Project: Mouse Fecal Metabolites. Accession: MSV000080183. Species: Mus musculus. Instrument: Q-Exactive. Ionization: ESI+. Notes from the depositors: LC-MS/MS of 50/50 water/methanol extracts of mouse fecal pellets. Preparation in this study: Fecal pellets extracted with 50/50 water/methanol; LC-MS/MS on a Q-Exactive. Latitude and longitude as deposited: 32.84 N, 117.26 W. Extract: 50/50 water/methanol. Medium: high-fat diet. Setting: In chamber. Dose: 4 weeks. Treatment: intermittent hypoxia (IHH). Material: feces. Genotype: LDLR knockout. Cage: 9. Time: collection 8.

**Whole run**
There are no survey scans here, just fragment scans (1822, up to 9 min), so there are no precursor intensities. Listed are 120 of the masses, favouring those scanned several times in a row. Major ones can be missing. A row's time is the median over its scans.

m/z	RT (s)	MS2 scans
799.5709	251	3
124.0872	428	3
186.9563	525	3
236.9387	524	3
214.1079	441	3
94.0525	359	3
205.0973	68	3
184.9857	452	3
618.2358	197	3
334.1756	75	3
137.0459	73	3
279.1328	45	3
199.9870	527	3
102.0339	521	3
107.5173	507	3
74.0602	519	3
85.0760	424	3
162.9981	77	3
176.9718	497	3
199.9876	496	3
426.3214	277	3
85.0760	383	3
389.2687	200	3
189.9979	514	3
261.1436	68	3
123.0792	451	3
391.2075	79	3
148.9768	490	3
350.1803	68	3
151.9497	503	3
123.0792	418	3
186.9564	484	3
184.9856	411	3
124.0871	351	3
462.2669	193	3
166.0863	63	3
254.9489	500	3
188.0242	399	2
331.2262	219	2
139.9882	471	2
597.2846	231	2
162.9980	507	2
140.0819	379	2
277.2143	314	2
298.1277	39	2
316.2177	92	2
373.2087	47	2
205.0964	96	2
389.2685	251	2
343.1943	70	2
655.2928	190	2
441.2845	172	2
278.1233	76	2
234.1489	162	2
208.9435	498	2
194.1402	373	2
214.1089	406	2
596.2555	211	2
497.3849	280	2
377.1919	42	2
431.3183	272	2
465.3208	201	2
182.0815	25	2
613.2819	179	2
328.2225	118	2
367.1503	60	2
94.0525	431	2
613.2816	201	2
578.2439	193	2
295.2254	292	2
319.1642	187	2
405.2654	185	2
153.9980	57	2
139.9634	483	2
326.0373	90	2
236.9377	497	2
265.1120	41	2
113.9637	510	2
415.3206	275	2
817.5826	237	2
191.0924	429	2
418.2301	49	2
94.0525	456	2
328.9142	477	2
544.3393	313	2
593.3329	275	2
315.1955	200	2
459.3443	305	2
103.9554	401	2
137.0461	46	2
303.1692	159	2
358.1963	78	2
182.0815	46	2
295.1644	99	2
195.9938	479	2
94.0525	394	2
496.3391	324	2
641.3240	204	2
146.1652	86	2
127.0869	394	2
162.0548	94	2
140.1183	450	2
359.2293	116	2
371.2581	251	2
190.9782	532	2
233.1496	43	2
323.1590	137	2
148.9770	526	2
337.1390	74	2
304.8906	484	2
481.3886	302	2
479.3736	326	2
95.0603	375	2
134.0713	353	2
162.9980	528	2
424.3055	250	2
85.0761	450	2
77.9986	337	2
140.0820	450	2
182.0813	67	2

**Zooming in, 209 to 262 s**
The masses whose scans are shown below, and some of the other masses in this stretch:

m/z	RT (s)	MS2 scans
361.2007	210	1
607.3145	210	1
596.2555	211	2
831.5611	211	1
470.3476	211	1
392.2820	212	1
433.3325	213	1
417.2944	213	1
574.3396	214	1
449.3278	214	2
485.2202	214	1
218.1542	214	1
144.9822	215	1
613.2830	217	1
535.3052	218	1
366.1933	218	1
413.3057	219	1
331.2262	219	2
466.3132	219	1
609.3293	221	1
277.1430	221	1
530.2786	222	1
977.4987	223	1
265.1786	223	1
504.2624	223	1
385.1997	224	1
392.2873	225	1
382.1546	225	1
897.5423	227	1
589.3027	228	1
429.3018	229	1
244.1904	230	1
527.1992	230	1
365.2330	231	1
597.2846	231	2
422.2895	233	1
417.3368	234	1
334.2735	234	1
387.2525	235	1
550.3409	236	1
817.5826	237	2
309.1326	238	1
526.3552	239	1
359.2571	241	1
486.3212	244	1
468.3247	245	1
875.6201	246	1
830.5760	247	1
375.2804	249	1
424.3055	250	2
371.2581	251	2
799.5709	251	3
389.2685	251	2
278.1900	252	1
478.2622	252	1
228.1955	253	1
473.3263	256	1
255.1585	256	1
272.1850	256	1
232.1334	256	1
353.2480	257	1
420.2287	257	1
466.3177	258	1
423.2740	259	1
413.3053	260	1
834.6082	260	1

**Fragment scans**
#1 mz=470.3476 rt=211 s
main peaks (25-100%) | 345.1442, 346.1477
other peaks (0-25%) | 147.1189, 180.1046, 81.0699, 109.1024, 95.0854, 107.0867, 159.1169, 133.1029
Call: Tentative composition C26H48NO6+. A better scan would help confirm this. Much of the strong signal is not assigned to this ion.

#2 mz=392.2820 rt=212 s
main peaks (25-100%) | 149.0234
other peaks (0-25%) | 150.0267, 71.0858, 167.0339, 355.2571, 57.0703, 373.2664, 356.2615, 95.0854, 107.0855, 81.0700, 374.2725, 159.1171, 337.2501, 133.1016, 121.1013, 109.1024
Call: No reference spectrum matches. Ranked ion formulas (unconfirmed): C20H42NO4S+ 0.68; C23H38NO4+ 0.32. If right, neutral C20H41NO4S, [M+H]+. If C20H42NO4S+: peaks explained: 356.2615 C20H38NO2S+, 159.1171 C12H15+, 133.1016 C10H13+, 121.1013 C9H13+, 109.1024 C8H13+, 107.0855 C8H11+, 95.0854 C7H11+, 81.0700 C6H9+, 71.0858 C5H11+, 57.0703 C4H9+.

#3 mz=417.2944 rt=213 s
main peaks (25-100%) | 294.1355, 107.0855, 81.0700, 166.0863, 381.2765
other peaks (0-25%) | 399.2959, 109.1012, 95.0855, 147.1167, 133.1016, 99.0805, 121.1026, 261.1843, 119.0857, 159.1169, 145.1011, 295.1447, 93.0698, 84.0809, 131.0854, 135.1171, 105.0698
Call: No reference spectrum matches. No confident formula. Low-mass fragments fit 159.1169 C12H15+, 147.1167 C11H15+, 145.1011 C11H13+, 135.1171 C10H15+, 133.1016 C10H13+, 131.0854 C10H11+, 119.0857 C9H11+, 109.1012 C8H13+, 107.0855 C8H11+, 105.0698 C8H9+, 95.0855 C7H11+, 93.0698 C7H9+, 84.0809 C5H10N+, 81.0700 C6H9+.

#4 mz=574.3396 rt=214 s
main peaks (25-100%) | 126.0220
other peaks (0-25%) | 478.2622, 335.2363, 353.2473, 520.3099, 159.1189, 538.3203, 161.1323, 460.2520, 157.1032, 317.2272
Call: C29H52NO8S+; most likely C29H51NO8S as [M+H]+. No structure assigned. Class: Steroids and steroid derivatives. A better scan would help confirm this.
Annotated peaks: 126.0220 C2H8NO3S+; 161.1323 C12H17+; 460.2520 C26H38NO4S+; 478.2622 C26H40NO5S+; 520.3099 C29H46NO5S+ (loss of 3 H2O); 538.3203 C29H48NO6S+ (loss of 2 H2O)

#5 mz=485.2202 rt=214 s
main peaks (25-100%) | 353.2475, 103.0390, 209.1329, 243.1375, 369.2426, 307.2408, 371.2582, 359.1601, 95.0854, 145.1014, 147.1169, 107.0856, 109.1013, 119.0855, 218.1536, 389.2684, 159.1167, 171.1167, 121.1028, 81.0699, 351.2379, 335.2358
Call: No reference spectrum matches. No confident formula. Low-mass fragments fit 171.1167 C13H15+, 159.1167 C12H15+, 147.1169 C11H15+, 145.1014 C11H13+, 119.0855 C9H11+, 109.1013 C8H13+, 107.0856 C8H11+, 103.0390 C4H7O3+, 95.0854 C7H11+, 81.0699 C6H9+.

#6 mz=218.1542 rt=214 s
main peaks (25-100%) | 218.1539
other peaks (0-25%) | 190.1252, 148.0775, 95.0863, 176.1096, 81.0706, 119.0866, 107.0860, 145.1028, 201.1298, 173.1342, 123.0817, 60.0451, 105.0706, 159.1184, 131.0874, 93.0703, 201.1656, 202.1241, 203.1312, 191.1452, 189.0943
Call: Tentative composition C14H20NO+.

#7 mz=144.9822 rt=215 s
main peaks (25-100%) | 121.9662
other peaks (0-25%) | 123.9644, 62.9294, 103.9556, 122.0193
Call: Reads as inorganic or metal-containing ion.

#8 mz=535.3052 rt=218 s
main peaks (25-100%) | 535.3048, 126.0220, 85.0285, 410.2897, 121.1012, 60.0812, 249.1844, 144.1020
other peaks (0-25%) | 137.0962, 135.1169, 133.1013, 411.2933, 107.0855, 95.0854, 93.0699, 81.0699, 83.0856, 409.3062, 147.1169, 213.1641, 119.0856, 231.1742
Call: C25H47N2O8S+; most likely C25H46N2O8S as [M+H]+. No structure assigned.
Ranked candidates for C25H46N2O8S [M+H]+: C[N+](C)(C)CC(CC(=O)[O-])OC(=O)CCCCCCCC=CCCCCCC(=O)NCCS(=O)(=O)O (in silico): 0.18; something else: 0.82
Annotated peaks: 60.0812 C3H10N+; 81.0699 C6H9+; 83.0856 C6H11+; 85.0285 C4H5O2+; 93.0699 C7H9+; 95.0854 C7H11+; 107.0855 C8H11+; 119.0856 C9H11+; 121.1012 C9H13+; 126.0220 C2H8NO3S+; 133.1013 C10H13+; 135.1169 C10H15+; 137.0962 C9H13O+; 144.1020 C7H14NO2+; 147.1169 C11H15+; 213.1641 C16H21+; 231.1742 C16H23O+; 249.1844 C16H25O2+; 409.3062 C23H41N2O4+ (loss of C2H6O4S); 410.2897 C23H40NO5+ (loss of C2H7NO3S); 535.3048 C25H47N2O8S+ precursor

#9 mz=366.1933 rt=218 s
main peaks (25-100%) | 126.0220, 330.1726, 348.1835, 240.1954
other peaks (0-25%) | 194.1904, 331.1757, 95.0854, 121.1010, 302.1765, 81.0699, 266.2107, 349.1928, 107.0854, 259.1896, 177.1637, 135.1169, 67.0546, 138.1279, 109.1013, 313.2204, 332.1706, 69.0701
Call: C16H32NO6S+; most likely C16H31NO6S as [M+H]+. No structure assigned. A better scan would help confirm this.
Ranked candidates for C16H31NO6S [M+H]+: O=C(O)CCCCCCCCCCCCC(=O)NCCS(=O)(=O)O (in silico): 0.16; something else: 0.84
Annotated peaks: 67.0546 C5H7+; 69.0701 C5H9+; 81.0699 C6H9+; 95.0854 C7H11+; 107.0854 C8H11+; 109.1013 C8H13+; 121.1010 C9H13+; 126.0220 C2H8NO3S+; 135.1169 C10H15+; 138.1279 C9H16N+; 177.1637 C13H21+; 194.1904 C13H24N+ (loss of C3H8O6S); 240.1954 C14H26NO2+ (loss of C2H6O4S); 259.1896 C14H27O4+ (loss of C2H5NO2S); 266.2107 C16H28NO2+; 302.1765 C15H28NO3S+ (loss of CH2O2 + H2O); 330.1726 C16H28NO4S+ (loss of 2 H2O); 348.1835 C16H30NO5S+ (loss of H2O)

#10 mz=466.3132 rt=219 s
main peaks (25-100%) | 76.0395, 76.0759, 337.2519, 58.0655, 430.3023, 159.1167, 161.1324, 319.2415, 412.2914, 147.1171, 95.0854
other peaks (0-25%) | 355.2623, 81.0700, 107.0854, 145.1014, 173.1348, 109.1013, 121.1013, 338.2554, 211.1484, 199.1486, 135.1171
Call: Likely glycohyocholic acid, CC(CCC(=O)NCC(=O)O)C1CCC2C3C(O)C(O)C4CC(O)CCC4(C)C3CCC12C or a close isomer (C26H43NO6, [M+H]+). Class: Steroids and steroid derivatives. A better scan would help confirm this.
Ranked candidates for C26H43NO6 [M+H]+: glycohyocholic acid, CC(CCC(=O)NCC(=O)O)C1CCC2C3C(O)C(O)C4CC(O)CCC4(C)C3CCC12C: 0.21; CC(CCC(=O)NCC(=O)O)C1CCC2C3CC(O)C4(O)CC(O)CCC4(C)C3CCC12C: 0.03; CC(CCC(=O)NCC(=O)O)C1CCC2C3(O)CCC4CC(O)CCC4(C)C3CC(O)C12C: 0.03; something else: 0.73
Annotated peaks: 58.0655 C3H8N+; 76.0395 C2H6NO2+; 76.0759 C3H10NO+; 81.0700 C6H9+; 95.0854 C7H11+; 107.0854 C8H11+; 109.1013 C8H13+; 121.1013 C9H13+; 135.1171 C10H15+; 145.1014 C11H13+; 147.1171 C11H15+; 159.1167 C12H15+; 161.1324 C12H17+; 199.1486 C15H19+; 211.1484 C16H19+; 319.2415 C24H31+; 337.2519 C24H33O+; 355.2623 C24H35O2+

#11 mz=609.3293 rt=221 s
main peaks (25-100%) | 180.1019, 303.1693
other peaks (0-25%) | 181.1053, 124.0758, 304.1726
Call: Tentative composition C33H45N4O7+.
Annotated peaks: 124.0758 C7H10NO+; 180.1019 C10H14NO2+; 303.1693 C17H23N2O3+

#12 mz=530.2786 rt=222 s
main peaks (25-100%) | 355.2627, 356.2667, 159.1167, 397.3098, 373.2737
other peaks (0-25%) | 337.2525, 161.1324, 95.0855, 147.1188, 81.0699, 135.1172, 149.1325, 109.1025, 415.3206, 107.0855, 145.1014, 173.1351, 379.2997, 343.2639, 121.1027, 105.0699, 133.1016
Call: Tentative composition C22H44NO13+. The call may need more than this one scan.

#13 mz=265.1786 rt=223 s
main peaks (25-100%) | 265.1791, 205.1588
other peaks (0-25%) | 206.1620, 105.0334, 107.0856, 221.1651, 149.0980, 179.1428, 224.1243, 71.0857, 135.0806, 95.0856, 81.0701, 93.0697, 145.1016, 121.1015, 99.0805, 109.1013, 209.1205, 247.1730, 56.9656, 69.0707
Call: C16H25O3+; most likely C16H24O3 as [M+H]+. No structure assigned.
Annotated peaks: 69.0707 C5H9+ (loss of C11H16O3); 71.0857 C5H11+ (loss of C11H14O3); 81.0701 C6H9+ (loss of C10H16O3); 93.0697 C7H9+ (loss of C9H16O3); 95.0856 C7H11+ (loss of C9H14O3); 99.0805 C6H11O+ (loss of C10H14O2); 105.0334 C7H5O+ (loss of C9H20O2); 107.0856 C8H11+ (loss of C8H14O3); 109.1013 C8H13+ (loss of C8H12O3); 121.1015 C9H13+ (loss of C7H12O3); 135.0806 C9H11O+ (loss of C7H14O2); 145.1016 C11H13+ (loss of C5H12O3); 179.1428 C12H19O+ (loss of C4H6O2); 205.1588 C14H21O+ (loss of C2H4O2); 265.1791 C16H25O3+ precursor

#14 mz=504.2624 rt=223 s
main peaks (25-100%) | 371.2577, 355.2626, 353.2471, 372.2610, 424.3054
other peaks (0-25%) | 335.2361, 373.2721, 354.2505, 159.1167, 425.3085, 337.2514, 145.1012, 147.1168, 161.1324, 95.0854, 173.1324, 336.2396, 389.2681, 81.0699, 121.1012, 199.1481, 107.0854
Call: The ion is C24H42NO8S+. A better scan would help confirm this. Much of the strong signal is not assigned to this ion.

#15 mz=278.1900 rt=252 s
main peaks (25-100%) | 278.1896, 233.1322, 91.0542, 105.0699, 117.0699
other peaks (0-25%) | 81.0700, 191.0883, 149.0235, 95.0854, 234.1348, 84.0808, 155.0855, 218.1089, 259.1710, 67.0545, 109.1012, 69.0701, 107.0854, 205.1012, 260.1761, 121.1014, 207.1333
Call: The ion is C20H24N+. Class: Dibenzocycloheptenes.
Annotated peaks: 67.0545 C5H7+; 69.0701 C5H9+; 81.0700 C6H9+ (loss of C14H15N); 84.0808 C5H10N+ (loss of C15H14); 91.0542 C7H7+ (loss of C13H17N); 95.0854 C7H11+ (loss of C13H13N); 105.0699 C8H9+ (loss of C12H15N); 107.0854 C8H11+ (loss of C12H13N); 109.1012 C8H13+ (loss of C12H11N); 117.0699 C9H9+ (loss of C11H15N); 121.1014 C9H13+ (loss of C11H11N); 155.0855 C12H11+ (loss of C8H13N); 205.1012 C16H13+ (loss of C4H11N); 218.1089 C17H14+•; 233.1322 C18H17+ (loss of C2H7N); 278.1896 C20H24N+ precursor

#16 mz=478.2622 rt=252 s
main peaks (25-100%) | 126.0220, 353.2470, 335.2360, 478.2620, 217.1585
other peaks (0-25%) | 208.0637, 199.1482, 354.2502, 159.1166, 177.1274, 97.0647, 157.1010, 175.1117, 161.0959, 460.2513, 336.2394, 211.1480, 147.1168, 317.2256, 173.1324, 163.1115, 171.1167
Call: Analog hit: taurohyocholic acid | CC(CCC(=O)NCCS(=O)(=O)O)C1CCC2C3C(O)C(O)C4CC(O)CCC4(C)C3CCC12C | [M+H-2H2O]+ | delta -2.0157 | -H2. That gives C26H40NO5S+. The scaffold is a hypothesis.
Annotated peaks: 126.0220 C2H8NO3S+; 147.1168 C11H15+; 157.1010 C12H13+; 159.1166 C12H15+; 161.0959 C11H13O+; 163.1115 C11H15O+; 171.1167 C13H15+; 173.1324 C13H17+; 175.1117 C12H15O+; 177.1274 C12H17O+; 199.1482 C15H19+; 208.0637 C7H14NO4S+; 211.1480 C16H19+; 317.2256 C24H29+; 335.2360 C24H31O+; 353.2470 C24H33O2+ (loss of C2H7NO3S); 460.2513 C26H38NO4S+ (loss of H2O); 478.2620 C26H40NO5S+ precursor

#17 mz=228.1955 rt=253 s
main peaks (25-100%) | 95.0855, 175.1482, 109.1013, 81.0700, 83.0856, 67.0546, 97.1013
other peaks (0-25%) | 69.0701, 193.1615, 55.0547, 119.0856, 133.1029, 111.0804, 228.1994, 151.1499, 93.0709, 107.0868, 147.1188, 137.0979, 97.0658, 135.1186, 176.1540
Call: The ion is C13H26NO2+. Class: Fatty Acyls.
Annotated peaks: 55.0547 C4H7+ (loss of C9H19NO2); 67.0546 C5H7+ (loss of C8H19NO2); 69.0701 C5H9+ (loss of C8H17NO2); 81.0700 C6H9+ (loss of C7H17NO2); 83.0856 C6H11+ (loss of C7H15NO2); 93.0709 C7H9+; 95.0855 C7H11+ (loss of C6H15NO2); 97.0658 C6H9O+ (loss of C7H17NO); 97.1013 C7H13+ (loss of C6H13NO2); 109.1013 C8H13+ (loss of C5H13NO2); 111.0804 C7H11O+ (loss of C6H15NO); 119.0856 C9H11+; 175.1482 C13H19+ (loss of 2 H2O + NH3)

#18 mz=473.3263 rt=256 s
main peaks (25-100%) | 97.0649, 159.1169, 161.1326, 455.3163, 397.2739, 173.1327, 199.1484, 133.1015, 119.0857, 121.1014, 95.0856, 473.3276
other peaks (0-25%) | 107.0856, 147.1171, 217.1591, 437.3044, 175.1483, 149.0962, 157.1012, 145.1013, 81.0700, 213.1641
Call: The ion is C29H45O5+.
Annotated peaks: 81.0700 C6H9+; 95.0856 C7H11+; 97.0649 C6H9O+; 107.0856 C8H11+; 119.0857 C9H11+; 121.1014 C9H13+; 133.1015 C10H13+; 145.1013 C11H13+; 147.1171 C11H15+; 149.0962 C10H13O+; 157.1012 C12H13+; 159.1169 C12H15+; 161.1326 C12H17+; 173.1327 C13H17+; 175.1483 C13H19+; 199.1484 C15H19+; 213.1641 C16H21+; 217.1591 C15H21O+; 397.2739 C26H37O3+ (loss of C3H8O2); 437.3044 C29H41O3+ (loss of 2 H2O); 455.3163 C29H43O4+ (loss of H2O); 473.3276 C29H45O5+ precursor

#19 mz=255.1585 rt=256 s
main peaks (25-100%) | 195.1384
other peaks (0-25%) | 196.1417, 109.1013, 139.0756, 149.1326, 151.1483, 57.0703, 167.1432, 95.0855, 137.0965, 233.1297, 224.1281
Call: The ion is C14H23O4+.
Annotated peaks: 57.0703 C4H9+ (loss of C10H14O4); 95.0855 C7H11+ (loss of C7H12O4); 109.1013 C8H13+ (loss of C6H10O4); 137.0965 C9H13O+ (loss of C5H10O3); 139.0756 C8H11O2+ (loss of C6H12O2); 149.1326 C11H17+ (loss of C3H6O4); 151.1483 C11H19+ (loss of C3H4O4); 167.1432 C11H19O+ (loss of C3H4O3); 195.1384 C12H19O2+ (loss of C2H4O2)

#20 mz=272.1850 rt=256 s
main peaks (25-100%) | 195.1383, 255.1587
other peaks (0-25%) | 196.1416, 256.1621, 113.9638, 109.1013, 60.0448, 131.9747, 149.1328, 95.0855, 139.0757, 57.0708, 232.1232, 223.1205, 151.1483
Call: C14H26NO4+; most likely C14H22O4 as [M+NH4]+. No structure assigned.
Ranked candidates for C14H22O4 [M+NH4]+: CCC1(C(C)C)OC(=O)C(=C(C)OC(C)=O)C1C: 0.16; CC(C)(C)CC(C)(C)C1=CC(=O)OC1CC(=O)O: 0.06; CCC1(CC)OC(=O)C(=C(C)OC(C)=O)C1(C)C: 0.05; something else: 0.73
Annotated peaks: 57.0708 C4H9+; 95.0855 C7H11+ (loss of C7H15NO4); 109.1013 C8H13+ (loss of C6H13NO4); 139.0757 C8H11O2+ (loss of C6H15NO2); 149.1328 C11H17+ (loss of C3H9NO4); 151.1483 C11H19+ (loss of C3H7NO4); 195.1383 C12H19O2+ (loss of C2H7NO2); 255.1587 C14H23O4+ (loss of NH3)

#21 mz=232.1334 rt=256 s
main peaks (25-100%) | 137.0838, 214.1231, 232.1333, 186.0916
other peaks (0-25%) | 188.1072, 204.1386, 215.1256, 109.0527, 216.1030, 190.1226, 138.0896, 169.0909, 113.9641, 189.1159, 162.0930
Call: C14H18NO2+; most likely C14H17NO2 as [M+H]+. No structure assigned.
Ranked candidates for C14H17NO2 [M+H]+: 3-(4-ethoxyanilino)cyclohex-2-en-1-one, CCOc1ccc(NC2=CC(=O)CCC2)cc1: 0.10; something else: 0.90
Annotated peaks: 109.0527 C6H7NO+•; 137.0838 C8H11NO+•; 186.0916 C12H12NO+ (loss of C2H6O); 188.1072 C12H14NO+ (loss of C2H4O); 190.1226 C12H16NO+ (loss of C2H2O); 204.1386 C13H18NO+ (loss of CO); 214.1231 C14H16NO+ (loss of H2O); 216.1030 C13H14NO2+ (loss of CH4); 232.1333 C14H18NO2+ precursor

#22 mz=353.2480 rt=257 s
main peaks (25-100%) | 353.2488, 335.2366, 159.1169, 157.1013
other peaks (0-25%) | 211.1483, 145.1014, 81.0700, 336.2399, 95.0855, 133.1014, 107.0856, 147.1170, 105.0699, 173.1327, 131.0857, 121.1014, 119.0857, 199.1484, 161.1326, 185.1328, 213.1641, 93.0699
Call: The ion is C24H33O2+. Class: Steroids and steroid derivatives. Possibly formed in the source.
Annotated peaks: 81.0700 C6H9+; 93.0699 C7H9+; 95.0855 C7H11+; 105.0699 C8H9+; 107.0856 C8H11+; 119.0857 C9H11+; 121.1014 C9H13+; 131.0857 C10H11+; 133.1014 C10H13+; 145.1014 C11H13+; 147.1170 C11H15+; 157.1013 C12H13+ (loss of C12H20O2); 159.1169 C12H15+ (loss of C12H18O2); 161.1326 C12H17+ (loss of C12H16O2); 173.1327 C13H17+ (loss of C11H16O2); 185.1328 C14H17+ (loss of C10H16O2); 199.1484 C15H19+ (loss of C9H14O2); 211.1483 C16H19+ (loss of C8H14O2); 213.1641 C16H21+ (loss of C8H12O2); 335.2366 C24H31O+ (loss of H2O); 353.2488 C24H33O2+ precursor

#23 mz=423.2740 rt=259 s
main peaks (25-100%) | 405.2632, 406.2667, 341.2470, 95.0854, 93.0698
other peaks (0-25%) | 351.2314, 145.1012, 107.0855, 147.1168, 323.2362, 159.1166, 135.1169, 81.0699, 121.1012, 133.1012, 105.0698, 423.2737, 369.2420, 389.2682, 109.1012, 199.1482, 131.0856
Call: C24H39O6+; most likely C24H38O6 as [M+H]+. No structure assigned.
Annotated peaks: 81.0699 C6H9+; 93.0698 C7H9+; 95.0854 C7H11+; 105.0698 C8H9+; 107.0855 C8H11+; 109.1012 C8H13+; 121.1012 C9H13+; 131.0856 C10H11+; 133.1012 C10H13+; 135.1169 C10H15+; 145.1012 C11H13+; 147.1168 C11H15+; 159.1166 C12H15+; 199.1482 C15H19+; 323.2362 C23H31O+; 341.2470 C23H33O2+; 351.2314 C24H31O2+; 369.2420 C24H33O3+ (loss of 3 H2O); 405.2632 C24H37O5+ (loss of H2O); 423.2737 C24H39O6+ precursor

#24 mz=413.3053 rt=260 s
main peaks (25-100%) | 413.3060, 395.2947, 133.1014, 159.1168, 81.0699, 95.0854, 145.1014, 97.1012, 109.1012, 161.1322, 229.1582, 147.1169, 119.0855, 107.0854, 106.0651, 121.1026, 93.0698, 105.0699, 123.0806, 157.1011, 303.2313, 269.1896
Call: The ion is C27H41O3+. Class: Steroids and steroid derivatives.
Annotated peaks: 81.0699 C6H9+; 93.0698 C7H9+; 95.0854 C7H11+; 97.1012 C7H13+; 105.0699 C8H9+; 107.0854 C8H11+; 109.1012 C8H13+; 119.0855 C9H11+; 123.0806 C8H11O+; 133.1014 C10H13+; 145.1014 C11H13+; 147.1169 C11H15+; 157.1011 C12H13+; 159.1168 C12H15+; 161.1322 C12H17+; 229.1582 C16H21O+ (loss of C11H20O2); 269.1896 C19H25O+ (loss of C8H16O2); 303.2313 C20H31O2+ (loss of C7H10O); 395.2947 C27H39O2+ (loss of H2O); 413.3060 C27H41O3+ precursor

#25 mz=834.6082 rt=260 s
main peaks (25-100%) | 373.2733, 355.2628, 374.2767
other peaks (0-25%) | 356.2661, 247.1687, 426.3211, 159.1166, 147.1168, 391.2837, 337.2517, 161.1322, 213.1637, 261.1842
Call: The ion is C48H84NO10+.
Annotated peaks: 147.1168 C11H15+; 159.1166 C12H15+; 161.1322 C12H17+; 213.1637 C16H21+; 247.1687 C16H23O2+; 261.1842 C17H25O2+; 337.2517 C24H33O+; 355.2628 C24H35O2+; 373.2733 C24H37O3+; 391.2837 C24H39O4+; 426.3211 C24H44NO5+

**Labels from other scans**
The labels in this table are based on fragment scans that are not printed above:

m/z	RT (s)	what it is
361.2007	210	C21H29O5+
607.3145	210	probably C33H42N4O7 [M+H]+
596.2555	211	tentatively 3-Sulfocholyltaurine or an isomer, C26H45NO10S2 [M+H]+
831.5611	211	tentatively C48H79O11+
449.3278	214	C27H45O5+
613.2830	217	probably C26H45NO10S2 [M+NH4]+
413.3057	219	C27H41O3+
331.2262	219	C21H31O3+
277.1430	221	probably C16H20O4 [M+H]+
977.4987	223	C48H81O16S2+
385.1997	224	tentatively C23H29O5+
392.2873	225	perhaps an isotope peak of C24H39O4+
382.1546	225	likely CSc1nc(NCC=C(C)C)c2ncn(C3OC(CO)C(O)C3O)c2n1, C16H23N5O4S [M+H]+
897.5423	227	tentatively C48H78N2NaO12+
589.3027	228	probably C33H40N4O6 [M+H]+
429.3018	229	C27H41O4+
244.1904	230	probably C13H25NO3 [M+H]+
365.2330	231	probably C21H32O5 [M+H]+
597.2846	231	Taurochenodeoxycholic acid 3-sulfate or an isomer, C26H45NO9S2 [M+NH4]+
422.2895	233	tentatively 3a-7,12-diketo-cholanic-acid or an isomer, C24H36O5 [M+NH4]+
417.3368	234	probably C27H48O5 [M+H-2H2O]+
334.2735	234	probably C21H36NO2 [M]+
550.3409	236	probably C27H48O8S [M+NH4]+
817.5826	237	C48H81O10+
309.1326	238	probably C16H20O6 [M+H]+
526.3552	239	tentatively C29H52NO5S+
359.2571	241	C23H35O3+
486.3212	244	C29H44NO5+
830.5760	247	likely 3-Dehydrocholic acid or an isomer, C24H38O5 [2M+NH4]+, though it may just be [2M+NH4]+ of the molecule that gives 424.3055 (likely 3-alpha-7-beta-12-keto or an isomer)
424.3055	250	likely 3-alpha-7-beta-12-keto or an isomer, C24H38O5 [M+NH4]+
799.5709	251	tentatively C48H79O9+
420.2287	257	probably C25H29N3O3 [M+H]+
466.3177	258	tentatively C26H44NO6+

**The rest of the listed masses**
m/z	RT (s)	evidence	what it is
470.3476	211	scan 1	tentatively C26H48NO6+ (the spectrum may be mixed)
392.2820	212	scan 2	unknown
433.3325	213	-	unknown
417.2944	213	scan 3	unknown
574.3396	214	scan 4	probably C29H51NO8S [M+H]+
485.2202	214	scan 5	unknown
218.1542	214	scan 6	tentatively C14H20NO+
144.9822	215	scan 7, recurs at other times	probably an inorganic or metal-containing ion (perhaps background, or a peak's tail)
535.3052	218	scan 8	probably C25H46N2O8S [M+H]+
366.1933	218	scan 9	probably C16H31NO6S [M+H]+
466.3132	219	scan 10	likely glycohyocholic acid or an isomer, C26H43NO6 [M+H]+
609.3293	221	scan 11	tentatively C33H45N4O7+
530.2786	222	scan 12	tentatively C22H44NO13+
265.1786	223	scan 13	probably C16H24O3 [M+H]+
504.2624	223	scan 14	probably C24H42NO8S+ (the spectrum may be mixed)
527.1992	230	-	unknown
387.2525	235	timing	probably [M+H-H2O]+ of the molecule that gives 422.2895 (tentatively 3a-7,12-diketo-cholanic-acid or an isomer)
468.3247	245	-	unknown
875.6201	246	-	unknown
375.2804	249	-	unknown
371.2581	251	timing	probably [M+H-2H2O]+ of the molecule that gives 424.3055 (likely 3-alpha-7-beta-12-keto or an isomer)
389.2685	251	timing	probably [M+H-H2O]+ of the molecule that gives 424.3055 (likely 3-alpha-7-beta-12-keto or an isomer)
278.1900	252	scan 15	C20H24N+
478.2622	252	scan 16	C26H40NO5S+
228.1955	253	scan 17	C13H26NO2+
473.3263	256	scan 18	C29H45O5+
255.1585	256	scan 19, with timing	probably [M+H]+ of the molecule that gives 272.1850 (C14H22O4)
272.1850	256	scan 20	probably C14H22O4 [M+NH4]+
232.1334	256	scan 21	probably C14H17NO2 [M+H]+
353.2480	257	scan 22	C24H33O2+
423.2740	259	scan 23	probably C24H38O6 [M+H]+
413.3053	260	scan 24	C27H41O3+
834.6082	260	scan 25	C48H84NO10+

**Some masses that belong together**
- At 233 s, 2 masses probably come from one molecule, tentatively 3a-7,12-diketo-cholanic-acid or an isomer (C24H36O5): 422.2895 [M+NH4]+ and 387.2525 [M+H-H2O]+.
- At 250 s, 3 masses probably come from one molecule, likely 3-alpha-7-beta-12-keto or an isomer (C24H38O5): 424.3055 [M+NH4]+, 389.2685 [M+H-H2O]+ and 371.2581 [M+H-2H2O]+.
- At 256 s, 2 masses probably come from one molecule, C14H22O4: 272.1850 [M+NH4]+ and 255.1585 [M+H]+.